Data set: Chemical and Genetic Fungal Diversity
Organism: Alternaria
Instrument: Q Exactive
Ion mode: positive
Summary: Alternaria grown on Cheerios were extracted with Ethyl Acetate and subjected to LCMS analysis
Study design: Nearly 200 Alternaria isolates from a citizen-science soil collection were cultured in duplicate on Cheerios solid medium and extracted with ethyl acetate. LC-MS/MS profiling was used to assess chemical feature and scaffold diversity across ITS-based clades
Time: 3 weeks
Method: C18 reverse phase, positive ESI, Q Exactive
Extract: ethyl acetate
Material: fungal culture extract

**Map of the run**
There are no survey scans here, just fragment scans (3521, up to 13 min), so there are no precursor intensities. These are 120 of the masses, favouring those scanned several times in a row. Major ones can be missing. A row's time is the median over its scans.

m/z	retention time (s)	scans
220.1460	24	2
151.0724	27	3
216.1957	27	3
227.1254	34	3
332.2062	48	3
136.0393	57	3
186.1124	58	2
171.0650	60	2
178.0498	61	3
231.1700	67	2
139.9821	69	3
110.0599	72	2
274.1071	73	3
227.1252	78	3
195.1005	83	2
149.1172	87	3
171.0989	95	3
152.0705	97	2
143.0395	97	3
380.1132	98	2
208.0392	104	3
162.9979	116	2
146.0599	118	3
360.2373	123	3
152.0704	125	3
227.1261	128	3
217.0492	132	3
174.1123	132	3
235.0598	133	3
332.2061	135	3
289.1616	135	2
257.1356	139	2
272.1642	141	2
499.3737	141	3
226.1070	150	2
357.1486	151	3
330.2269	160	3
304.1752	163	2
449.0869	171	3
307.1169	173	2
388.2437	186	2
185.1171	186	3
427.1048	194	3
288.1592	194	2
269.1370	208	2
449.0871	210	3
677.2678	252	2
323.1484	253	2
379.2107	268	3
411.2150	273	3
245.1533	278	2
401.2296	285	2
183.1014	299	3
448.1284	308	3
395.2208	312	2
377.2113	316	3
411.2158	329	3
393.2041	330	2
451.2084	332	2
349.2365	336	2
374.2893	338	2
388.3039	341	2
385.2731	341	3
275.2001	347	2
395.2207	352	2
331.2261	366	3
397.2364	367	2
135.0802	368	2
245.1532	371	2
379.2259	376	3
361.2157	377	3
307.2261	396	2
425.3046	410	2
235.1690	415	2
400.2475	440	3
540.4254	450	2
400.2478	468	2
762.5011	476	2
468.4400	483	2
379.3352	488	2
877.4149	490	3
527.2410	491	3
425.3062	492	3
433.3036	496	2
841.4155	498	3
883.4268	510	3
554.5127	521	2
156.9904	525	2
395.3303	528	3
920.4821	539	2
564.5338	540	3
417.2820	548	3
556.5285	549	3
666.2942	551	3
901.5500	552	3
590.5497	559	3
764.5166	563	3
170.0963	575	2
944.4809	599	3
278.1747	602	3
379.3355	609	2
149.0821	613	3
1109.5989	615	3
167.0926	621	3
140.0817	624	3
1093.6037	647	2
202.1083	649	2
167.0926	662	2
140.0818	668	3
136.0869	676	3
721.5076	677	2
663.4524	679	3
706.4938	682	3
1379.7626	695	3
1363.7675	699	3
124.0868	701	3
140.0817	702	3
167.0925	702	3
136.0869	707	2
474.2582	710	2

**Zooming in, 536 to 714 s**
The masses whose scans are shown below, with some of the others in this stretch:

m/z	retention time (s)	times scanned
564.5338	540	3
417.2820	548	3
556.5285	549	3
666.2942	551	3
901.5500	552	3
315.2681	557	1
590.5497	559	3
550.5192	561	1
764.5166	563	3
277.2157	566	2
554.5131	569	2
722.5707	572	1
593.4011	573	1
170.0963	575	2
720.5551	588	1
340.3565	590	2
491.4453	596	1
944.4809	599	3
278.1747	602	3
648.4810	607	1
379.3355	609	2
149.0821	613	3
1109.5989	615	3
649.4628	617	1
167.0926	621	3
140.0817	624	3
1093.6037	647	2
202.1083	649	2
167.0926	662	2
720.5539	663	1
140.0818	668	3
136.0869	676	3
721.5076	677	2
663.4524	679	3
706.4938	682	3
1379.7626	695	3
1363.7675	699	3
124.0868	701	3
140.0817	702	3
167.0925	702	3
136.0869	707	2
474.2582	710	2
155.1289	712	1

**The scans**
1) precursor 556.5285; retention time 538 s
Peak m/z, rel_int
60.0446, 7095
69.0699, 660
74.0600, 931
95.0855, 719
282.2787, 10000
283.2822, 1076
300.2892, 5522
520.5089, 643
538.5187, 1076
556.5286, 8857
A weak lead: Cer 34:0;O3, C34H69NO4, [M+H]+.
Peaks: 60.0446 = C2H6NO+; 69.0699 = C5H9+; 74.0600 = C3H8NO+; 95.0855 = C7H11+; 282.2787 = C18H36NO+; 300.2892 = C18H38NO2+; 520.5089 = C34H66NO2+ (loss of 2 H2O); 538.5187 = C34H68NO3+ (loss of H2O); 556.5286 = C34H70NO4+ (precursor)

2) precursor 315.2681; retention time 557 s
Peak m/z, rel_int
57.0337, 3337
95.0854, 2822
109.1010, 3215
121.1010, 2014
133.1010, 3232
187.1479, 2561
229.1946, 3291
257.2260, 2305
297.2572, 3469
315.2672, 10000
Composition C22H35O+; not identified further.
Ranked candidates for C22H34O [M+H]+: C=CC1(C)CC=C2C(CCC3C(C)(C(=O)CC)CCCC23C)C1: 0.12; other: 0.88
Peaks: 57.0337 = C3H5O+; 95.0854 = C7H11+; 109.1010 = C8H13+; 121.1010 = C9H13+; 133.1010 = C10H13+; 187.1479 = C14H19+; 229.1946 = C17H25+ (loss of C5H10O); 257.2260 = C19H29+ (loss of C3H6O); 297.2572 = C22H33+ (loss of H2O); 315.2672 = C22H35O+ (precursor)

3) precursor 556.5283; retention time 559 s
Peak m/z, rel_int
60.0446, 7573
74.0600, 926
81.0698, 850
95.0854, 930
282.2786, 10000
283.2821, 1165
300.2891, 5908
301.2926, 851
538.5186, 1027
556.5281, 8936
A weak lead: Cer 34:0;O3, C34H69NO4, [M+H]+.
Peaks: 60.0446 = C2H6NO+; 74.0600 = C3H8NO+; 81.0698 = C6H9+; 95.0854 = C7H11+; 282.2786 = C18H36NO+; 300.2891 = C18H38NO2+; 538.5186 = C34H68NO3+ (loss of H2O); 556.5281 = C34H70NO4+ (precursor)

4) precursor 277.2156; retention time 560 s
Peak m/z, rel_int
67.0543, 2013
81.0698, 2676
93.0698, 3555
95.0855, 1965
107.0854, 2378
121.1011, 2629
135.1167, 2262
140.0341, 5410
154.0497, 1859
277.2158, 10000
Composition C18H29O2+; not identified further.
Peaks: 67.0543 = C5H7+; 81.0698 = C6H9+; 93.0698 = C7H9+; 95.0855 = C7H11+; 107.0854 = C8H11+; 121.1011 = C9H13+; 135.1167 = C10H15+; 277.2158 = C18H29O2+ (precursor)

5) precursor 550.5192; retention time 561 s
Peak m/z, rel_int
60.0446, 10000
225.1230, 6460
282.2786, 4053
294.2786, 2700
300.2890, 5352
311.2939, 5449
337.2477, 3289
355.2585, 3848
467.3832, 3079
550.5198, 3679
C35H68NO3+; most likely C35H69NO4 as [M+H-H2O]+. No structure assigned.
Peaks: 60.0446 = C2H6NO+; 282.2786 = C18H36NO+; 294.2786 = C19H36NO+; 300.2890 = C18H38NO2+; 311.2939 = C20H39O2+; 550.5198 = C35H68NO3+ (precursor)

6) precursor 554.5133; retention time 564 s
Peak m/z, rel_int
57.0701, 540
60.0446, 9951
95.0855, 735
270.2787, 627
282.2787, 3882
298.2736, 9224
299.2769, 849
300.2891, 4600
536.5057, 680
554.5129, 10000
Composition C34H68NO4+; not identified further.
Peaks: 57.0701 = C4H9+; 60.0446 = C2H6NO+; 95.0855 = C7H11+; 270.2787 = C17H36NO+; 282.2787 = C18H36NO+; 298.2736 = C18H36NO2+; 300.2891 = C18H38NO2+; 554.5129 = C34H68NO4+ (precursor)

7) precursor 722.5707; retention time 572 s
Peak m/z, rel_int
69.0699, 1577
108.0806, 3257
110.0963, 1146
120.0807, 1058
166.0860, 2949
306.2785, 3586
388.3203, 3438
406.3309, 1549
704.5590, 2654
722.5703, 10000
Tentative composition C46H76NO5+.
Peaks: 69.0699 = C5H9+; 166.0860 = C9H12NO2+; 306.2785 = C20H36NO+; 388.3203 = C25H42NO2+; 406.3309 = C25H44NO3+; 704.5590 = C46H74NO4+ (loss of H2O); 722.5703 = C46H76NO5+ (precursor)

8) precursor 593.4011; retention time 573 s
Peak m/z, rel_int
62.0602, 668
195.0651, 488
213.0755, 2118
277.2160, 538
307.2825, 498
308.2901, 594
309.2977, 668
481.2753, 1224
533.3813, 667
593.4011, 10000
C32H58NaO8+; most likely C32H58O8 as [M+Na]+. No structure assigned.
Ranked candidates for C32H58O8 [M+Na]+: tris(2-ethylhexyl) 2-acetyloxypropane-1,2,3-tricarboxylate, CCCCC(CC)COC(=O)CC(CC(=O)OCC(CC)CCCC)(OC(C)=O)C(=O)OCC(CC)CCCC: 0.27; CC(=O)OC(CC(=O)OCCCCCC(C)C)(CC(=O)OCCCCCC(C)C)C(=O)OCCCCCC(C)C: 0.10; other: 0.63
Peaks: 195.0651 = C10H11O4+; 213.0755 = C10H13O5+; 277.2160 = C18H29O2+; 481.2753 = C24H42NaO8+; 533.3813 = C30H54NaO6+ (loss of C2H4O2); 593.4011 = C32H58NaO8+ (precursor)

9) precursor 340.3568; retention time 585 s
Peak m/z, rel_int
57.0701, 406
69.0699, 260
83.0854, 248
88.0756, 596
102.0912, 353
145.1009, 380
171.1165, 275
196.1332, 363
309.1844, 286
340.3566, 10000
[M+H]+ of C22H45NO; a weak lead is Docosanamide, CCCCCCCCCCCCCCCCCCCCCC(N)=O or something close to it. Class: Fatty Acyls.
Ranked candidates for C22H45NO [M+H]+: Docosanamide, CCCCCCCCCCCCCCCCCCCCCC(N)=O: 0.39; other: 0.61
Peaks: 57.0701 = C4H9+; 69.0699 = C5H9+; 83.0854 = C6H11+; 88.0756 = C4H10NO+; 102.0912 = C5H12NO+; 340.3566 = C22H46NO+ (precursor)

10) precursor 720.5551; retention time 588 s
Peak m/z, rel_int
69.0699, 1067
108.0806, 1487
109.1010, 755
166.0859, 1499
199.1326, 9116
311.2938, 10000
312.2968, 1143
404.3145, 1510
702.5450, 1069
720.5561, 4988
Mass differences fit H2O to 702.5450. Tentative formulas, best first: C46H74NO5+ 0.64. Assuming C46H74NO5+: fragments: 702.5450 C46H72NO4+, 404.3145 C25H42NO3+, 311.2938 C20H39O2+, 199.1326 C11H19O3+, 166.0859 C9H12NO2+, 109.1010 C8H13+, 108.0806 C7H10N+, 69.0699 C5H9+.

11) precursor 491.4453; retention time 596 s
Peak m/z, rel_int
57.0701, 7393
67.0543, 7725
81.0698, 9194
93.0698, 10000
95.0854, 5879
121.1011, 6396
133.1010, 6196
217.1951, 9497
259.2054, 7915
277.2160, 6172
C32H59O3+; most likely C32H58O3 as [M+H]+. No structure assigned.
Peaks: 57.0701 = C4H9+; 67.0543 = C5H7+; 81.0698 = C6H9+; 93.0698 = C7H9+; 95.0854 = C7H11+; 121.1011 = C9H13+; 133.1010 = C10H13+; 217.1951 = C16H25+; 259.2054 = C18H27O+; 277.2160 = C18H29O2+

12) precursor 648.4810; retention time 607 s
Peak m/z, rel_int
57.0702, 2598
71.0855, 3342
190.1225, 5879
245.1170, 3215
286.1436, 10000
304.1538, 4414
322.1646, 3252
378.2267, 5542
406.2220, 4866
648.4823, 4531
Small ions: 71.0855 C5H11+, 57.0702 C4H9+. Tentative formulas, best first: C38H66NO7+ 0.33.

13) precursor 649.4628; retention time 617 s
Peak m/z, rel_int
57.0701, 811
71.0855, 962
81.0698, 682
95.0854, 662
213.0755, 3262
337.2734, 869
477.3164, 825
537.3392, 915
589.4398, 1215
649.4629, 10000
C36H66NaO8+; most likely C36H66O8 as [M+Na]+. No structure assigned. This scan alone may not settle the call.
Peaks: 57.0701 = C4H9+; 71.0855 = C5H11+; 81.0698 = C6H9+; 95.0854 = C7H11+; 213.0755 = C10H13O5+; 337.2734 = C21H37O3+; 537.3392 = C28H50NaO8+; 649.4629 = C36H66NaO8+ (precursor)

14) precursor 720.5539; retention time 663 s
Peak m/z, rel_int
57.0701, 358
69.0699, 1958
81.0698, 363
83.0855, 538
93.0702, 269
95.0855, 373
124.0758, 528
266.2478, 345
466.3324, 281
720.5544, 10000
Small ions: 124.0758 C7H10NO+, 95.0855 C7H11+, 93.0702 C7H9+, 83.0855 C6H11+, 81.0698 C6H9+, 69.0699 C5H9+, 57.0701 C4H9+. Tentative formulas, best first: C46H74NO5+ 0.44. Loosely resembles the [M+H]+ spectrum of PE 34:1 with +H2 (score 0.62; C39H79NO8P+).

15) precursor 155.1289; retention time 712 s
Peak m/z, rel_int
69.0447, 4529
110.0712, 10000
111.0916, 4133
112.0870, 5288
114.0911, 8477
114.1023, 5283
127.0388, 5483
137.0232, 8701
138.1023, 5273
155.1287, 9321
Composition C7H15N4+; not identified further.
Peaks: 69.0447 = C3H5N2+ (loss of C4H10N2); 110.0712 = C5H8N3+ (loss of C2H7N); 111.0916 = C6H11N2+ (loss of CH4N2); 112.0870 = C5H10N3+ (loss of C2H5N); 114.1023 = C5H12N3+ (loss of C2H3N); 138.1023 = C7H12N3+ (loss of NH3); 155.1287 = C7H15N4+ (precursor)

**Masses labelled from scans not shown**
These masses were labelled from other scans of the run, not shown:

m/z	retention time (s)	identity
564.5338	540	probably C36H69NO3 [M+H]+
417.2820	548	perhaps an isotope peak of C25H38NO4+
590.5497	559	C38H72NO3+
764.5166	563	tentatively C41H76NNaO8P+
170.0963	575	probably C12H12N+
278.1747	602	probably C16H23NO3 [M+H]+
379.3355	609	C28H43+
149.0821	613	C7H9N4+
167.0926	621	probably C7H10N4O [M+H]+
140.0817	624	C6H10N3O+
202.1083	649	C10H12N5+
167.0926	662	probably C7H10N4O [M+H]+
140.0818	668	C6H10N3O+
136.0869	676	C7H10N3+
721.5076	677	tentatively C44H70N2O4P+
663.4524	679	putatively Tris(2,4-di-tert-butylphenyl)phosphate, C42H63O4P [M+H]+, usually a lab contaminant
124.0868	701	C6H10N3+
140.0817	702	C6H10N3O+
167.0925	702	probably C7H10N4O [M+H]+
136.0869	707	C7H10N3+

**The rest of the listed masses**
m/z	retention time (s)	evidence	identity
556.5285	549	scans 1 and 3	tentatively Cer 34:0;O3, C34H69NO4 [M+H]+
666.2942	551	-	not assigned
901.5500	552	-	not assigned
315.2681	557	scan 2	C22H35O+
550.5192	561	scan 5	probably C35H69NO4 [M+H-H2O]+
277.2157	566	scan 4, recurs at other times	C18H29O2+ (perhaps background, or a peak's tail)
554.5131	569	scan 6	C34H68NO4+
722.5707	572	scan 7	tentatively C46H76NO5+
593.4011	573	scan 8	probably C32H58O8 [M+Na]+
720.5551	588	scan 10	not assigned
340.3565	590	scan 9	tentatively Docosanamide or an isomer, C22H45NO [M+H]+, usually a lab contaminant
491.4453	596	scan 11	probably C32H58O3 [M+H]+
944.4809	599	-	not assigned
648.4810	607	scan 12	not assigned
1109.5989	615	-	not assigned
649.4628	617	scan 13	probably C36H66O8 [M+Na]+
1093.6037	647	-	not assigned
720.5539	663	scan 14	not assigned
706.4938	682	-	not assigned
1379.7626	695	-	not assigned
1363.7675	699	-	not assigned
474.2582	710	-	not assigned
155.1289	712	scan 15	C7H15N4+